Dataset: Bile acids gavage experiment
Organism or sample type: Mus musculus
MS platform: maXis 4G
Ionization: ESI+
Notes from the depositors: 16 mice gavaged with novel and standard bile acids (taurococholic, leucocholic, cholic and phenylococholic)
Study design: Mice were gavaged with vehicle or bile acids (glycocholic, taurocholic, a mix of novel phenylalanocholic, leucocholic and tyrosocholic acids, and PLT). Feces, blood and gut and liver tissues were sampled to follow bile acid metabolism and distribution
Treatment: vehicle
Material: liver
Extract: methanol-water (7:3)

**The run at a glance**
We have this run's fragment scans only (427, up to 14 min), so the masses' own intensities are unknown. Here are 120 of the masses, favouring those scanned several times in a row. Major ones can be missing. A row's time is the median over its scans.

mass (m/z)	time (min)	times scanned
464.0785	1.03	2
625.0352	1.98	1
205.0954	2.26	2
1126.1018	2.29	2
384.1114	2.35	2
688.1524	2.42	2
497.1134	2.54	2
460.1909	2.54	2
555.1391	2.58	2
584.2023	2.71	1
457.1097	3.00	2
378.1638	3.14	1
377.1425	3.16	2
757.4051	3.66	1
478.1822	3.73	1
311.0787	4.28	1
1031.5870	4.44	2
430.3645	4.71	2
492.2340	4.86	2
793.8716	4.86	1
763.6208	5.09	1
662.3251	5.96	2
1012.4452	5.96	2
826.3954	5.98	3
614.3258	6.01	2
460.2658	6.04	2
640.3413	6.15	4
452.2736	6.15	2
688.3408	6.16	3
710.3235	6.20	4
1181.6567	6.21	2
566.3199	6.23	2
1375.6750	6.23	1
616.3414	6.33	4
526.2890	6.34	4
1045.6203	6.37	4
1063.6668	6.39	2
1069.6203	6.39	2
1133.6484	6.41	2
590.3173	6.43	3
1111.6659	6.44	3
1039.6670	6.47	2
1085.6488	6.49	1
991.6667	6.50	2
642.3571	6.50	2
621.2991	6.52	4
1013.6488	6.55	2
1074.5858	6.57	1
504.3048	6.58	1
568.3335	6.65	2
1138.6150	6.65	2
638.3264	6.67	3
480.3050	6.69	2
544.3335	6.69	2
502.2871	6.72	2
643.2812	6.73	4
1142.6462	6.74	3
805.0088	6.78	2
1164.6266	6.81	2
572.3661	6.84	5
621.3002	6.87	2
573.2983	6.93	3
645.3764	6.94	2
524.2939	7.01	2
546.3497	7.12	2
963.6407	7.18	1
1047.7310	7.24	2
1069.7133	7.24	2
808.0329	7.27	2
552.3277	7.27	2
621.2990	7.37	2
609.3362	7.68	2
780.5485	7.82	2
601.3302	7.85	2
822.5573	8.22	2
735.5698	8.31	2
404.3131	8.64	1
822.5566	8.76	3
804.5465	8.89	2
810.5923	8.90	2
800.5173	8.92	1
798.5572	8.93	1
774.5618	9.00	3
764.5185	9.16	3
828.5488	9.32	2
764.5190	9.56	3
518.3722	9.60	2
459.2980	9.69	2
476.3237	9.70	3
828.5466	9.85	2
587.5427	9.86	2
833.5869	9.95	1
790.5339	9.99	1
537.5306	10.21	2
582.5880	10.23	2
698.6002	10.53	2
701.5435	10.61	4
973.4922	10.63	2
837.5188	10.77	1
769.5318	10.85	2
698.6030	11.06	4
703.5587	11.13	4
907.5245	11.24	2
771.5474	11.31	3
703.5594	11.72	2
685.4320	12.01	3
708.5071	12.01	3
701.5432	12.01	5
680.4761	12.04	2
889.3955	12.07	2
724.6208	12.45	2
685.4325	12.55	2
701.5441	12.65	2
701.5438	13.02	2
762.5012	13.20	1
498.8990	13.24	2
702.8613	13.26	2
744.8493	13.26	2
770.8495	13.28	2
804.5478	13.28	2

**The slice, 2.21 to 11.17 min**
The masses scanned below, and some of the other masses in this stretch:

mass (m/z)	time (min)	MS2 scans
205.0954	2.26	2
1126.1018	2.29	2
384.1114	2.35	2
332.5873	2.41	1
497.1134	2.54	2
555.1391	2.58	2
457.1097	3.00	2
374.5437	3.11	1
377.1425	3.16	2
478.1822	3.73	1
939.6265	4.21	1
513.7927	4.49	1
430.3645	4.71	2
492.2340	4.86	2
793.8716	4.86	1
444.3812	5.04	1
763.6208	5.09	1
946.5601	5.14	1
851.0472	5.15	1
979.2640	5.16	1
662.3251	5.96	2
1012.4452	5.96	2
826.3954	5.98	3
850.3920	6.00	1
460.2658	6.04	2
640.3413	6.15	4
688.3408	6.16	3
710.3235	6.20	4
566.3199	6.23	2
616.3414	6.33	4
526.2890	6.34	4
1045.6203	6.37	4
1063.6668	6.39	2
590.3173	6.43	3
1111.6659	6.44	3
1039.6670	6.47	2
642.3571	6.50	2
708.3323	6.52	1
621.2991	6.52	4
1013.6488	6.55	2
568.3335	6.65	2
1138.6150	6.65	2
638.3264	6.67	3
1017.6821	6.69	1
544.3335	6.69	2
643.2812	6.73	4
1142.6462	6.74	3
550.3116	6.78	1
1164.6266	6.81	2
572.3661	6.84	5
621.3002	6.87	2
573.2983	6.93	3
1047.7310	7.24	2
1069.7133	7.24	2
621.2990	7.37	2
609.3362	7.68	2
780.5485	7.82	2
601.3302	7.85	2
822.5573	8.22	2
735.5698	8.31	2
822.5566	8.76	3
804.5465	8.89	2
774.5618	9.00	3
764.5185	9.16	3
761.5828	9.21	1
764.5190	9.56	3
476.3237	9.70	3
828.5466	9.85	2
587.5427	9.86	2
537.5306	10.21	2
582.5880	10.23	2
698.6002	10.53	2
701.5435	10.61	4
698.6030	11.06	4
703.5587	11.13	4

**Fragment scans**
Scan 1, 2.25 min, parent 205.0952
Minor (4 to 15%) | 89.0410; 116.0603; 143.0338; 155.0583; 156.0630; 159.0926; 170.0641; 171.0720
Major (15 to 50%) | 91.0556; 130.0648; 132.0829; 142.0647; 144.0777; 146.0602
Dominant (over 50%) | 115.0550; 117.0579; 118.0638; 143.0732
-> Tentative composition C11H13N2O2+. A better scan would help confirm this. Confidence 0.88.
Peaks: m/z 115.0550 C9H7+ (C2H6N2O2 lost); m/z 117.0579 C8H7N+•; m/z 130.0648 C9H8N+ (C2H5NO2 lost); m/z 142.0647 C10H8N+ (CH5NO2 lost); m/z 143.0732 C10H9N+•; m/z 146.0602 C9H8NO+ (C2H5NO lost)

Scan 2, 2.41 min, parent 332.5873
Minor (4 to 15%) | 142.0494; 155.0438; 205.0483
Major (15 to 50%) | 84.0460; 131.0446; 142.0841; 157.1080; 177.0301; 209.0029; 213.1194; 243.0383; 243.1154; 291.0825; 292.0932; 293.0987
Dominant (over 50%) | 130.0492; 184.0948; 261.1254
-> Low-mass fragments fit 130.0492 C5H8NO3+. No formula scored well. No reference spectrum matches.

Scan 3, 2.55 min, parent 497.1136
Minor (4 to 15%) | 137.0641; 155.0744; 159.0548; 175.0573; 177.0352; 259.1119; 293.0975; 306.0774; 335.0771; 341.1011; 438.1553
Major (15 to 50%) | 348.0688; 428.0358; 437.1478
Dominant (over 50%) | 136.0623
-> Tentative composition C18H22N6O9P+. A better scan would help confirm this. Confidence 0.74.
Peaks: m/z 341.1011 C13H18N4O5P+; m/z 348.0688 C10H15N5O7P+
Chance of each structure for C18H21N6O9P [M+H]+: 28% 2-Amino-3-hydroxy-4-methylbenzoyl-AMP, Cc1ccc(C(=O)OP(=O)(O)OCC2OC(n3cnc4c(N)ncnc43)C(O)C2O)c(N)c1O; 5% Cc1ncc(COP(=O)(O)OC2C(CO)OC(n3cnc4c(N)ncnc43)C2O)c(C=O)c1O; 67% other

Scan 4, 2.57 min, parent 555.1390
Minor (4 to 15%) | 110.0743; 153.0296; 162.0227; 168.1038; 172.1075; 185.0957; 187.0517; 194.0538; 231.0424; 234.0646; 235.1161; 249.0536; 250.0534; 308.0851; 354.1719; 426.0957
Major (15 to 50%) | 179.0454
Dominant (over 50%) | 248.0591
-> Low-mass fragments fit 172.1075 C7H14N3O2+, 153.0296 C6H5N2O3+. No formula scored well. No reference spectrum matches.

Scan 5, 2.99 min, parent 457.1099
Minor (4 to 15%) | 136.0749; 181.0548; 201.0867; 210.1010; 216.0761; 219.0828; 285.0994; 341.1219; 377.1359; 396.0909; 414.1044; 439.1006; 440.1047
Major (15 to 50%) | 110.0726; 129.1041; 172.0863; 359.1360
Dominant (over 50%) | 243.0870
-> [M+H]+ of C17H21N4O9P, probably flavin mononucleotide, Cc1cc2nc3c(O)nc(=O)nc-3n(CC(O)C(O)C(O)COP(=O)(O)O)c2cc1C. Confidence 0.78. Class: Pteridines and derivatives.
Peaks: m/z 136.0749 C8H10NO+; m/z 172.0863 C10H10N3+; m/z 201.0867 C8H13N2O4+; m/z 216.0761 C11H10N3O2+; m/z 285.0994 C12H18N2O4P+; m/z 359.1360 C17H19N4O5+ (piece *CC(O)C(O)C(O)Cn1c2nc(=O)nc(O)c-2nc2cc(C)c(C)cc21); m/z 414.1044 C16H21N3O8P+ (HNCO lost); m/z 439.1006 C17H20N4O8P+ (H2O lost)
Chance of each structure for C17H21N4O9P [M+H]+: 78% flavin mononucleotide, Cc1cc2nc3c(O)nc(=O)nc-3n(CC(O)C(O)C(O)COP(=O)(O)O)c2cc1C; 6% Cc1cc2nc3c(=O)[nH]c(=O)nc-3n(CC(O)C(O)C(CO)OP(=O)(O)O)c2cc1C; 5% Cc1ccc2c(nc3c(=O)[nH]c(=O)nc-3n2CC(O)C(O)C(O)COP(=O)(O)O)c1C; 4% Cc1cc2nc3c(=O)[nH]c(=O)nc-3n(CC(O)C(OP(=O)(O)O)C(O)CO)c2cc1C; 3% Cc1cc2nc3c(=O)n(P(=O)(O)O)c(=O)nc-3n(CC(O)C(O)C(O)CO)c2cc1C; 4% other

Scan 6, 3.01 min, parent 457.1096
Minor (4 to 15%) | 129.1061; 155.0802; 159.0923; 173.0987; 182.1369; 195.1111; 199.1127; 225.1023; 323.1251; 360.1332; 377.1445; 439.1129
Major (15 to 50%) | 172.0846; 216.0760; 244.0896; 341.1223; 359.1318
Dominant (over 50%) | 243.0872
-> Tentatively flavin mononucleotide, Cc1cc2nc3c(O)nc(=O)nc-3n(CC(O)C(O)C(O)COP(=O)(O)O)c2cc1C (C17H21N4O9P, [M+H]+). Confidence 0.58. Class: Pteridines and derivatives.
Peaks: m/z 172.0846 C3H15N3O3P+; m/z 216.0760 C11H10N3O2+; m/z 225.1023 C14H13N2O+; m/z 323.1251 C14H20N4O3P+; m/z 377.1445 C17H21N4O6+ (HPO3 lost)
Chance of each structure for C17H21N4O9P [M+H]+: 58% flavin mononucleotide, Cc1cc2nc3c(O)nc(=O)nc-3n(CC(O)C(O)C(O)COP(=O)(O)O)c2cc1C; 11% Cc1cc2nc3c(=O)[nH]c(=O)nc-3n(CC(O)C(OP(=O)(O)O)C(O)CO)c2cc1C; 9% Cc1ccc2c(nc3c(=O)[nH]c(=O)nc-3n2CC(O)C(O)C(O)COP(=O)(O)O)c1C; 7% Cc1cc2nc3c(=O)[nH]c(=O)nc-3n(CC(O)C(O)C(CO)OP(=O)(O)O)c2cc1C; 4% Cc1cc2nc3c(=O)[nH]c(=O)nc-3n(CC(OP(=O)(O)O)C(O)C(O)CO)c2cc1C; 11% other

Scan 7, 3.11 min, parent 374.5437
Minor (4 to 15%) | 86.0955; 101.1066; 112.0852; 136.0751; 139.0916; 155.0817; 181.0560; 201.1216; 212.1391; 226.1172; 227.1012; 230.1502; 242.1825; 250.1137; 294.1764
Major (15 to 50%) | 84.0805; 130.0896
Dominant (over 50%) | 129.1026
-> Low-mass fragments fit 129.1026 C6H13N2O+, 101.1066 C5H13N2+, 86.0955 C5H12N+, 84.0805 C5H10N+. No formula scored well. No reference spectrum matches.

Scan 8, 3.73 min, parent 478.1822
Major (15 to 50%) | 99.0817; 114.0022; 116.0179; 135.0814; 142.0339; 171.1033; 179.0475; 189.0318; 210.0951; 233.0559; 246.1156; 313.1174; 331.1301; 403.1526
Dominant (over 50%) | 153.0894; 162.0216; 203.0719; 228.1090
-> Losses from the precursor: C2H5NO2 to 403.1526. No formula scored well. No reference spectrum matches.

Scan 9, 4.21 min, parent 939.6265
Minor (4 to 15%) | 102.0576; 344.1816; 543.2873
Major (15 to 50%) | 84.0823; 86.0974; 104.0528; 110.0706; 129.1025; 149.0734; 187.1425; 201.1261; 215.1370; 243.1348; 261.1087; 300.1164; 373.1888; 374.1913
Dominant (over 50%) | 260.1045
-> Low-mass fragments fit 129.1025 C6H13N2O+, 110.0706 C5H8N3+. No formula scored well. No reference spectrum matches.

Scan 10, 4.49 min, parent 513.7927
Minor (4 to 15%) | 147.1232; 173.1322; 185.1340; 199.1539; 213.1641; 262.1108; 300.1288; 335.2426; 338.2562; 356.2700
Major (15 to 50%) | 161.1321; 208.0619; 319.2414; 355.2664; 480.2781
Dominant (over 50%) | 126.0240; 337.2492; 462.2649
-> Low-mass fragments fit 173.1322 C13H17+, 161.1321 C12H17+, 147.1232 C5H15N4O+. No formula scored well. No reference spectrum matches.

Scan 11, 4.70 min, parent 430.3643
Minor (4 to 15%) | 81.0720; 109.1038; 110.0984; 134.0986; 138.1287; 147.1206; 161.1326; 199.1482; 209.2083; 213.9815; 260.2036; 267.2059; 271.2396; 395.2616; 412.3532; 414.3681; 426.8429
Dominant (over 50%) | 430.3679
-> Tentative composition C28H48NO2+. A better scan would help confirm this.

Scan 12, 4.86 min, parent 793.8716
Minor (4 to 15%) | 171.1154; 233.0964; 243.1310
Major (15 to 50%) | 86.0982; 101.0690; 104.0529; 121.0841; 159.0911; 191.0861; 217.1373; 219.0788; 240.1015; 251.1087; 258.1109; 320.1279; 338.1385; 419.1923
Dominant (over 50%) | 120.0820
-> Low-mass fragments fit 159.0911 C10H11N2+. No formula scored well. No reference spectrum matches.

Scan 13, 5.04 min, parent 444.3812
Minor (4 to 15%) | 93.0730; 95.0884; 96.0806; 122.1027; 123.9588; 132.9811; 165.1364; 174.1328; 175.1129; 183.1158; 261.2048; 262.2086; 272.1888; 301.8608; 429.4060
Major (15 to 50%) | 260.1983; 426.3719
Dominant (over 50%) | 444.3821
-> Tentative composition C29H50NO2+.

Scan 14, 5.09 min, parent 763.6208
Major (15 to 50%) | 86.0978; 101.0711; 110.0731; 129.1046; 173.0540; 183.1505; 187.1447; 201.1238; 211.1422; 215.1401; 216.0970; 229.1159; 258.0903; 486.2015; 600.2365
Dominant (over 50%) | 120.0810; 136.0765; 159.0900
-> Low-mass fragments fit 120.0810 C8H10N+, 101.0711 C4H9N2O+. No formula scored well. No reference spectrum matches.

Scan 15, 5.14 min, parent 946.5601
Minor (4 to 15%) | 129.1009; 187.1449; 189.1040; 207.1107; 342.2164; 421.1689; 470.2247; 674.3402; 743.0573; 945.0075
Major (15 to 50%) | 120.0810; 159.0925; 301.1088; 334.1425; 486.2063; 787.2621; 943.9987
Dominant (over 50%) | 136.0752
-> Low-mass fragments fit 120.0810 C8H10N+. No formula scored well. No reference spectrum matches.

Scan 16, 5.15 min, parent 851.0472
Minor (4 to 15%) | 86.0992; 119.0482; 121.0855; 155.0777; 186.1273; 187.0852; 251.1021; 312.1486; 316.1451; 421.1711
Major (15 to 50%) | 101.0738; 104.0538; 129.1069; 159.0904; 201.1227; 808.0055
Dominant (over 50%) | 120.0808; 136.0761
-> Low-mass fragments fit 136.0761 C8H10NO+, 120.0808 C8H10N+. No formula scored well. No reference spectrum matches.

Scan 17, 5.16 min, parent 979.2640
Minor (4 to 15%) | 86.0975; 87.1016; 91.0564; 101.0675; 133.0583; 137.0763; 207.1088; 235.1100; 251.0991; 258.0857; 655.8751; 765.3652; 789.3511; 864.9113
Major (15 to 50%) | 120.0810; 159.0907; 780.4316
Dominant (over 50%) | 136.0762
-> Tentative composition C42H52KN8O13S2+. Confidence 0.52. Class: Carboxylic acids and derivatives.
Peaks: m/z 120.0810 C8H10N+; m/z 136.0762 C8H10NO+; m/z 159.0907 C10H11N2+; m/z 765.3652 C38H51N7O10+•

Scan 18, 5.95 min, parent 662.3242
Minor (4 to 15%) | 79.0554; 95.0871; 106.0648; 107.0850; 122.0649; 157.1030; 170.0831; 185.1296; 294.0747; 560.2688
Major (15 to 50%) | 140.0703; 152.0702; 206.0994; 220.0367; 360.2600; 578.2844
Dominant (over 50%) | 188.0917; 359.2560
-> Tentative composition C31H53NO12P+. Confidence 0.67.
Peaks: m/z 106.0648 C7H8N+; m/z 107.0850 C8H11+; m/z 140.0703 C7H10NO2+; m/z 152.0702 C8H10NO2+; m/z 188.0917 C8H14NO4+; m/z 220.0367 C7H11NO5P+; m/z 359.2560 C23H35O3+
Chance of each structure for C31H52NO12P [M+H]+: 11% CCC=CCC=CCC=CCC=CCC=CCCCC(=O)OCC(O)COP(=O)(O)OCCNCC1(O)OCC(O)C(O)C1O (in silico); 5% CCC=CCC=CCC=CCC=CCC=CCCCC(=O)OC(CO)COP(=O)(O)OCCNCC1(O)OCC(O)C(O)C1O (in silico); 84% other

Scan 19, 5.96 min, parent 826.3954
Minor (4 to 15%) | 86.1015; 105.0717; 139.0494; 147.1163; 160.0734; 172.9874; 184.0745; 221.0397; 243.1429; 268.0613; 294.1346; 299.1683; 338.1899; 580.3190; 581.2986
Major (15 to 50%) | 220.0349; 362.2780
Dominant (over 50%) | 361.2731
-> Low-mass fragments fit 147.1163 C11H15+, 139.0494 C6H7N2O2+. No formula scored well. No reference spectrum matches.

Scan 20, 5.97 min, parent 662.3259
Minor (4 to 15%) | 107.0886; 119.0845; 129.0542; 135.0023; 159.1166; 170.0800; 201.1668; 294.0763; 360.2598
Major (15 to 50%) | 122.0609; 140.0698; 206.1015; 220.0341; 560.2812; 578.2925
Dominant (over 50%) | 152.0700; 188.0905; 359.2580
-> Tentative composition C31H53NO12P+. Confidence 0.67.
Peaks: m/z 119.0845 C9H11+; m/z 129.0542 C6H9O3+; m/z 140.0698 C7H10NO2+; m/z 152.0700 C8H10NO2+; m/z 159.1166 C12H15+; m/z 170.0800 C8H12NO3+; m/z 188.0905 C8H14NO4+; m/z 206.1015 C8H16NO5+; m/z 294.0763 C17H12NO4+; m/z 359.2580 C23H35O3+; m/z 560.2812 C23H47NO12P+
Chance of each structure for C31H52NO12P [M+H]+: 11% CCC=CCC=CCC=CCC=CCC=CCCCC(=O)OCC(O)COP(=O)(O)OCCNCC1(O)OCC(O)C(O)C1O (in silico); 5% CCC=CCC=CCC=CCC=CCC=CCCCC(=O)OC(CO)COP(=O)(O)OCCNCC1(O)OCC(O)C(O)C1O (in silico); 84% other

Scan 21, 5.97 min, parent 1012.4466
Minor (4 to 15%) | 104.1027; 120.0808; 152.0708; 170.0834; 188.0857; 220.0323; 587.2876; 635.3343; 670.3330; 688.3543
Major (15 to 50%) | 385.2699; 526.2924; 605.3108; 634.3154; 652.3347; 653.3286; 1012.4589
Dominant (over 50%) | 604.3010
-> Low-mass fragments fit 152.0708 C8H10NO2+, 120.0808 C8H10N+. No formula scored well. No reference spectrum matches.

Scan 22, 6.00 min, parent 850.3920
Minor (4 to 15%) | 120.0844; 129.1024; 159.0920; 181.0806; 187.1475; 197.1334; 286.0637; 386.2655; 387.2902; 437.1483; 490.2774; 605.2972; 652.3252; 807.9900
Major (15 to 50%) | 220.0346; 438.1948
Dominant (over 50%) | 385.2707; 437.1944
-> Low-mass fragments fit 159.0920 C10H11N2+, 129.1024 C6H13N2O+. No formula scored well. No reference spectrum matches.

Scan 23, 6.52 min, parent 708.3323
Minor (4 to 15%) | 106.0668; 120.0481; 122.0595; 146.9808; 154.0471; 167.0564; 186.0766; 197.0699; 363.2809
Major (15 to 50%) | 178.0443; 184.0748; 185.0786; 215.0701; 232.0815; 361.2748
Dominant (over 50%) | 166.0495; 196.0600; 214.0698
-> No formula scored well. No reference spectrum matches.

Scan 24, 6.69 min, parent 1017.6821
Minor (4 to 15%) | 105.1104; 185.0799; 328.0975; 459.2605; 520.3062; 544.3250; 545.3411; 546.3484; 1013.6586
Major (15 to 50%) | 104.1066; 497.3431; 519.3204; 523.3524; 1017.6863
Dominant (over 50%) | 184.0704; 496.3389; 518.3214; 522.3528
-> Low-mass fragments fit 104.1066 C5H14NO+. No formula scored well. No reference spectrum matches.

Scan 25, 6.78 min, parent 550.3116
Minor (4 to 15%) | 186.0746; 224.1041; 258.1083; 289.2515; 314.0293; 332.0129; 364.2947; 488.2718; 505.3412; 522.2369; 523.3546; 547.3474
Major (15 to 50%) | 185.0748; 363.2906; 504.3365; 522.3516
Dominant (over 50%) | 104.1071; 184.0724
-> Low-mass fragments fit 104.1071 C5H14NO+. No formula scored well. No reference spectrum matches.

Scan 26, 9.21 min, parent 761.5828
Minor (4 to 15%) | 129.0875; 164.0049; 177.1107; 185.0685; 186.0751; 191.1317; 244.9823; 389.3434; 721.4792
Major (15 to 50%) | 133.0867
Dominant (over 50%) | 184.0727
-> A weak lead: PC 34:1, C42H82NO8P, [M+H]+. What was isolated is the M+1 isotope of that ion. Confidence 0.58.

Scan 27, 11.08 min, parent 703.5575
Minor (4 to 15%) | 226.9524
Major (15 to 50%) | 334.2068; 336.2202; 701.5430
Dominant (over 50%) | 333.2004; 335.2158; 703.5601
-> Tentative composition C45H76NaO4+. A better scan would help confirm this.

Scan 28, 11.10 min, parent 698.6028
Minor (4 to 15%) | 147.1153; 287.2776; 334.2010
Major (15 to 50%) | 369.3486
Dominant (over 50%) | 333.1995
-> Tentative composition C45H80NO4+. This ion alone may not settle the call. Much of the strong signal is not assigned to this ion.

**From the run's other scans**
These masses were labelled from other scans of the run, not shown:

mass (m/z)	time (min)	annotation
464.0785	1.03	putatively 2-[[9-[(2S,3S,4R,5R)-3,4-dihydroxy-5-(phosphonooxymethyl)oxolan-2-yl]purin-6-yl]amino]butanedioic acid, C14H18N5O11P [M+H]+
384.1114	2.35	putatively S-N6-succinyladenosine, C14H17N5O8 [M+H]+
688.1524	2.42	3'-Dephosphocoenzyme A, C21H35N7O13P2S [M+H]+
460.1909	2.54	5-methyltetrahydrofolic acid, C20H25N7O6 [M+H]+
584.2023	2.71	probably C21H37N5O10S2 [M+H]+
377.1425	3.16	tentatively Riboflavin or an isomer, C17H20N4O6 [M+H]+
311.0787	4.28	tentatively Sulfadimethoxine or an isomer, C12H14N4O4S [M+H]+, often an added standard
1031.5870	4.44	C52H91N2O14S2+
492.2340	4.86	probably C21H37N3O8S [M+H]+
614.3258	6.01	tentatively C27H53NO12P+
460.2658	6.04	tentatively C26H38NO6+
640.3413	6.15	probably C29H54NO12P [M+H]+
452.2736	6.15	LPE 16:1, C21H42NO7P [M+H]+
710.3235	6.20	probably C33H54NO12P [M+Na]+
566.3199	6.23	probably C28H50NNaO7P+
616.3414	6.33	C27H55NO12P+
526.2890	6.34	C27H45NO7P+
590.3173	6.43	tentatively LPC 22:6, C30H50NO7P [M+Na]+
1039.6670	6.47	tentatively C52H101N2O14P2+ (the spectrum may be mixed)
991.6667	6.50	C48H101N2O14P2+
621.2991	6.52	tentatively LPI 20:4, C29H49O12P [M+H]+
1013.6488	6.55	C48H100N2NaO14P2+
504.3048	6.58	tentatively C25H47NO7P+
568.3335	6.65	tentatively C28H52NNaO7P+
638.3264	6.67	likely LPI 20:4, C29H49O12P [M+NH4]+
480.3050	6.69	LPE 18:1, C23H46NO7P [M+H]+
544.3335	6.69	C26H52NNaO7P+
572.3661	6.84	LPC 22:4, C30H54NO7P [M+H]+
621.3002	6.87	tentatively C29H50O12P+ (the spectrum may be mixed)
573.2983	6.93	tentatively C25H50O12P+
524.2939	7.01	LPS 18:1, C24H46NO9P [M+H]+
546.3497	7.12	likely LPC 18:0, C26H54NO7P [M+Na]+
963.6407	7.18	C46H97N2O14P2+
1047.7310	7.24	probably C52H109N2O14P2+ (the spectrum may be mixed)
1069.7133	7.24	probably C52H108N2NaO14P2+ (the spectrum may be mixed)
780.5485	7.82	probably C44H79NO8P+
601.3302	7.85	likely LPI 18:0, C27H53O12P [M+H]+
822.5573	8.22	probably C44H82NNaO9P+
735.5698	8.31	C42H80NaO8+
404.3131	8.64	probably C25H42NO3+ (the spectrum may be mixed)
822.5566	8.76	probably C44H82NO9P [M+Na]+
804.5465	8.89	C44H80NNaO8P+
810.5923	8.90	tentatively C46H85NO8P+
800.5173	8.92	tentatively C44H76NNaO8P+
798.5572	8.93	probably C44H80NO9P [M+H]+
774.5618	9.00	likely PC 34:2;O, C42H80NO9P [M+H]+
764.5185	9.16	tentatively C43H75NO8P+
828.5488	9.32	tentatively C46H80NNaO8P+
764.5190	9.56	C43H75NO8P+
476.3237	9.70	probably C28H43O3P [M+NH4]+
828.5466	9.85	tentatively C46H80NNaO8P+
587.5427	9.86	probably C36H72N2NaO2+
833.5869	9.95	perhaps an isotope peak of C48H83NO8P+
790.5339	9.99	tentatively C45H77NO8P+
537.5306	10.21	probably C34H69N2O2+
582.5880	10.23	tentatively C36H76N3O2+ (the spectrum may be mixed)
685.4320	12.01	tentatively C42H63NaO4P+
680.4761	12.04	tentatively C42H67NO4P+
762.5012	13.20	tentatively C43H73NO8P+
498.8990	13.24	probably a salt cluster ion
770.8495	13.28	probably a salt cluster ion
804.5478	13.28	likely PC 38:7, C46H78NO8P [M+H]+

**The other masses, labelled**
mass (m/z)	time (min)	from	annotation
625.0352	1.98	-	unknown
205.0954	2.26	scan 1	tentatively C11H13N2O2+
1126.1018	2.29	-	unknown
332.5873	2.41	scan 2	unknown
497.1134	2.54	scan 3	tentatively C18H22N6O9P+
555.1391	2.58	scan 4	unknown
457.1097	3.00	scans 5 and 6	likely flavin mononucleotide, C17H21N4O9P [M+H]+
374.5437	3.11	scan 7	unknown
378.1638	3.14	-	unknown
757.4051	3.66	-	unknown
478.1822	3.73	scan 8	unknown
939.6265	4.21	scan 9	unknown
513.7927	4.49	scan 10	unknown
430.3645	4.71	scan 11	tentatively C28H48NO2+
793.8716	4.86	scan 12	unknown
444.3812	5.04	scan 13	tentatively C29H50NO2+
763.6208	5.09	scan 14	unknown
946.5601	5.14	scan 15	unknown
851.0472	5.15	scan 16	unknown
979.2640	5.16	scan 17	tentatively C42H52KN8O13S2+
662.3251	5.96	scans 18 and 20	tentatively C31H53NO12P+
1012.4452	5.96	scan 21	unknown
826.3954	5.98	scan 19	unknown
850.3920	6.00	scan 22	unknown
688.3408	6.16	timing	probably [M+H]+ of the molecule that gives 710.3235 (C33H54NO12P)
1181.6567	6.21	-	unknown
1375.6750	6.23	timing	probably [2M+H]+ of the molecule that gives 710.3235 (C33H54NO12P)
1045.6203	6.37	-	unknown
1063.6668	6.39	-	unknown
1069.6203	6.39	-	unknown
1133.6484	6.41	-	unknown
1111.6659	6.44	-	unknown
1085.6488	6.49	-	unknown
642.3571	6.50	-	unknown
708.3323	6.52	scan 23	unknown
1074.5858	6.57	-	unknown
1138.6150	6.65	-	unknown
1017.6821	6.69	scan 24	unknown
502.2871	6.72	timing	probably [M+Na]+ of the molecule that gives 480.3050 (LPE 18:1)
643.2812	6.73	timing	probably [M+Na]+ of the molecule that gives 638.3264 (likely LPI 20:4)
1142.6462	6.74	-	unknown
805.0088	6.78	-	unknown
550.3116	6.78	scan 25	unknown
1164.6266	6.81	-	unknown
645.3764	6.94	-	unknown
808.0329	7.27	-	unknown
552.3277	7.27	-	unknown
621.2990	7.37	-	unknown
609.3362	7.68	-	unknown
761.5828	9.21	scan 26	perhaps an isotope peak of C42H83NO8P+
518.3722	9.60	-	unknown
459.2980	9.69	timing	probably [M+H]+ of the molecule that gives 476.3237 (C28H43O3P)
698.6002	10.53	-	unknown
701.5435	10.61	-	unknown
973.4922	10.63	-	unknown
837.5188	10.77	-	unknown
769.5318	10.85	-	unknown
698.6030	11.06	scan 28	tentatively C45H80NO4+ (the spectrum may be mixed)
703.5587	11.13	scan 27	tentatively C45H76NaO4+
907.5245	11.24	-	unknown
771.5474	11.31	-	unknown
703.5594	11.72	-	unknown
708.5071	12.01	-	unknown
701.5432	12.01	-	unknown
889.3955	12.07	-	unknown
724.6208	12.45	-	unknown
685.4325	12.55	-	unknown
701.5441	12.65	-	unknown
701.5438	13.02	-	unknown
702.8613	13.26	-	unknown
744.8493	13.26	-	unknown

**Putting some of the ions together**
- At 6.20 min, 3 masses probably come from one molecule, C33H54NO12P: 710.3235 [M+Na]+, 688.3408 [M+H]+ and 1375.6750 [2M+H]+.
- At 6.67 min, 2 masses probably come from one molecule, likely LPI 20:4 (C29H49O12P): 638.3264 [M+NH4]+ and 643.2812 [M+Na]+.
- At 6.69 min, 2 masses probably come from one molecule, LPE 18:1 (C23H46NO7P): 480.3050 [M+H]+ and 502.2871 [M+Na]+.
- At 9.70 min, 2 masses probably come from one molecule, C28H43O3P: 476.3237 [M+NH4]+ and 459.2980 [M+H]+.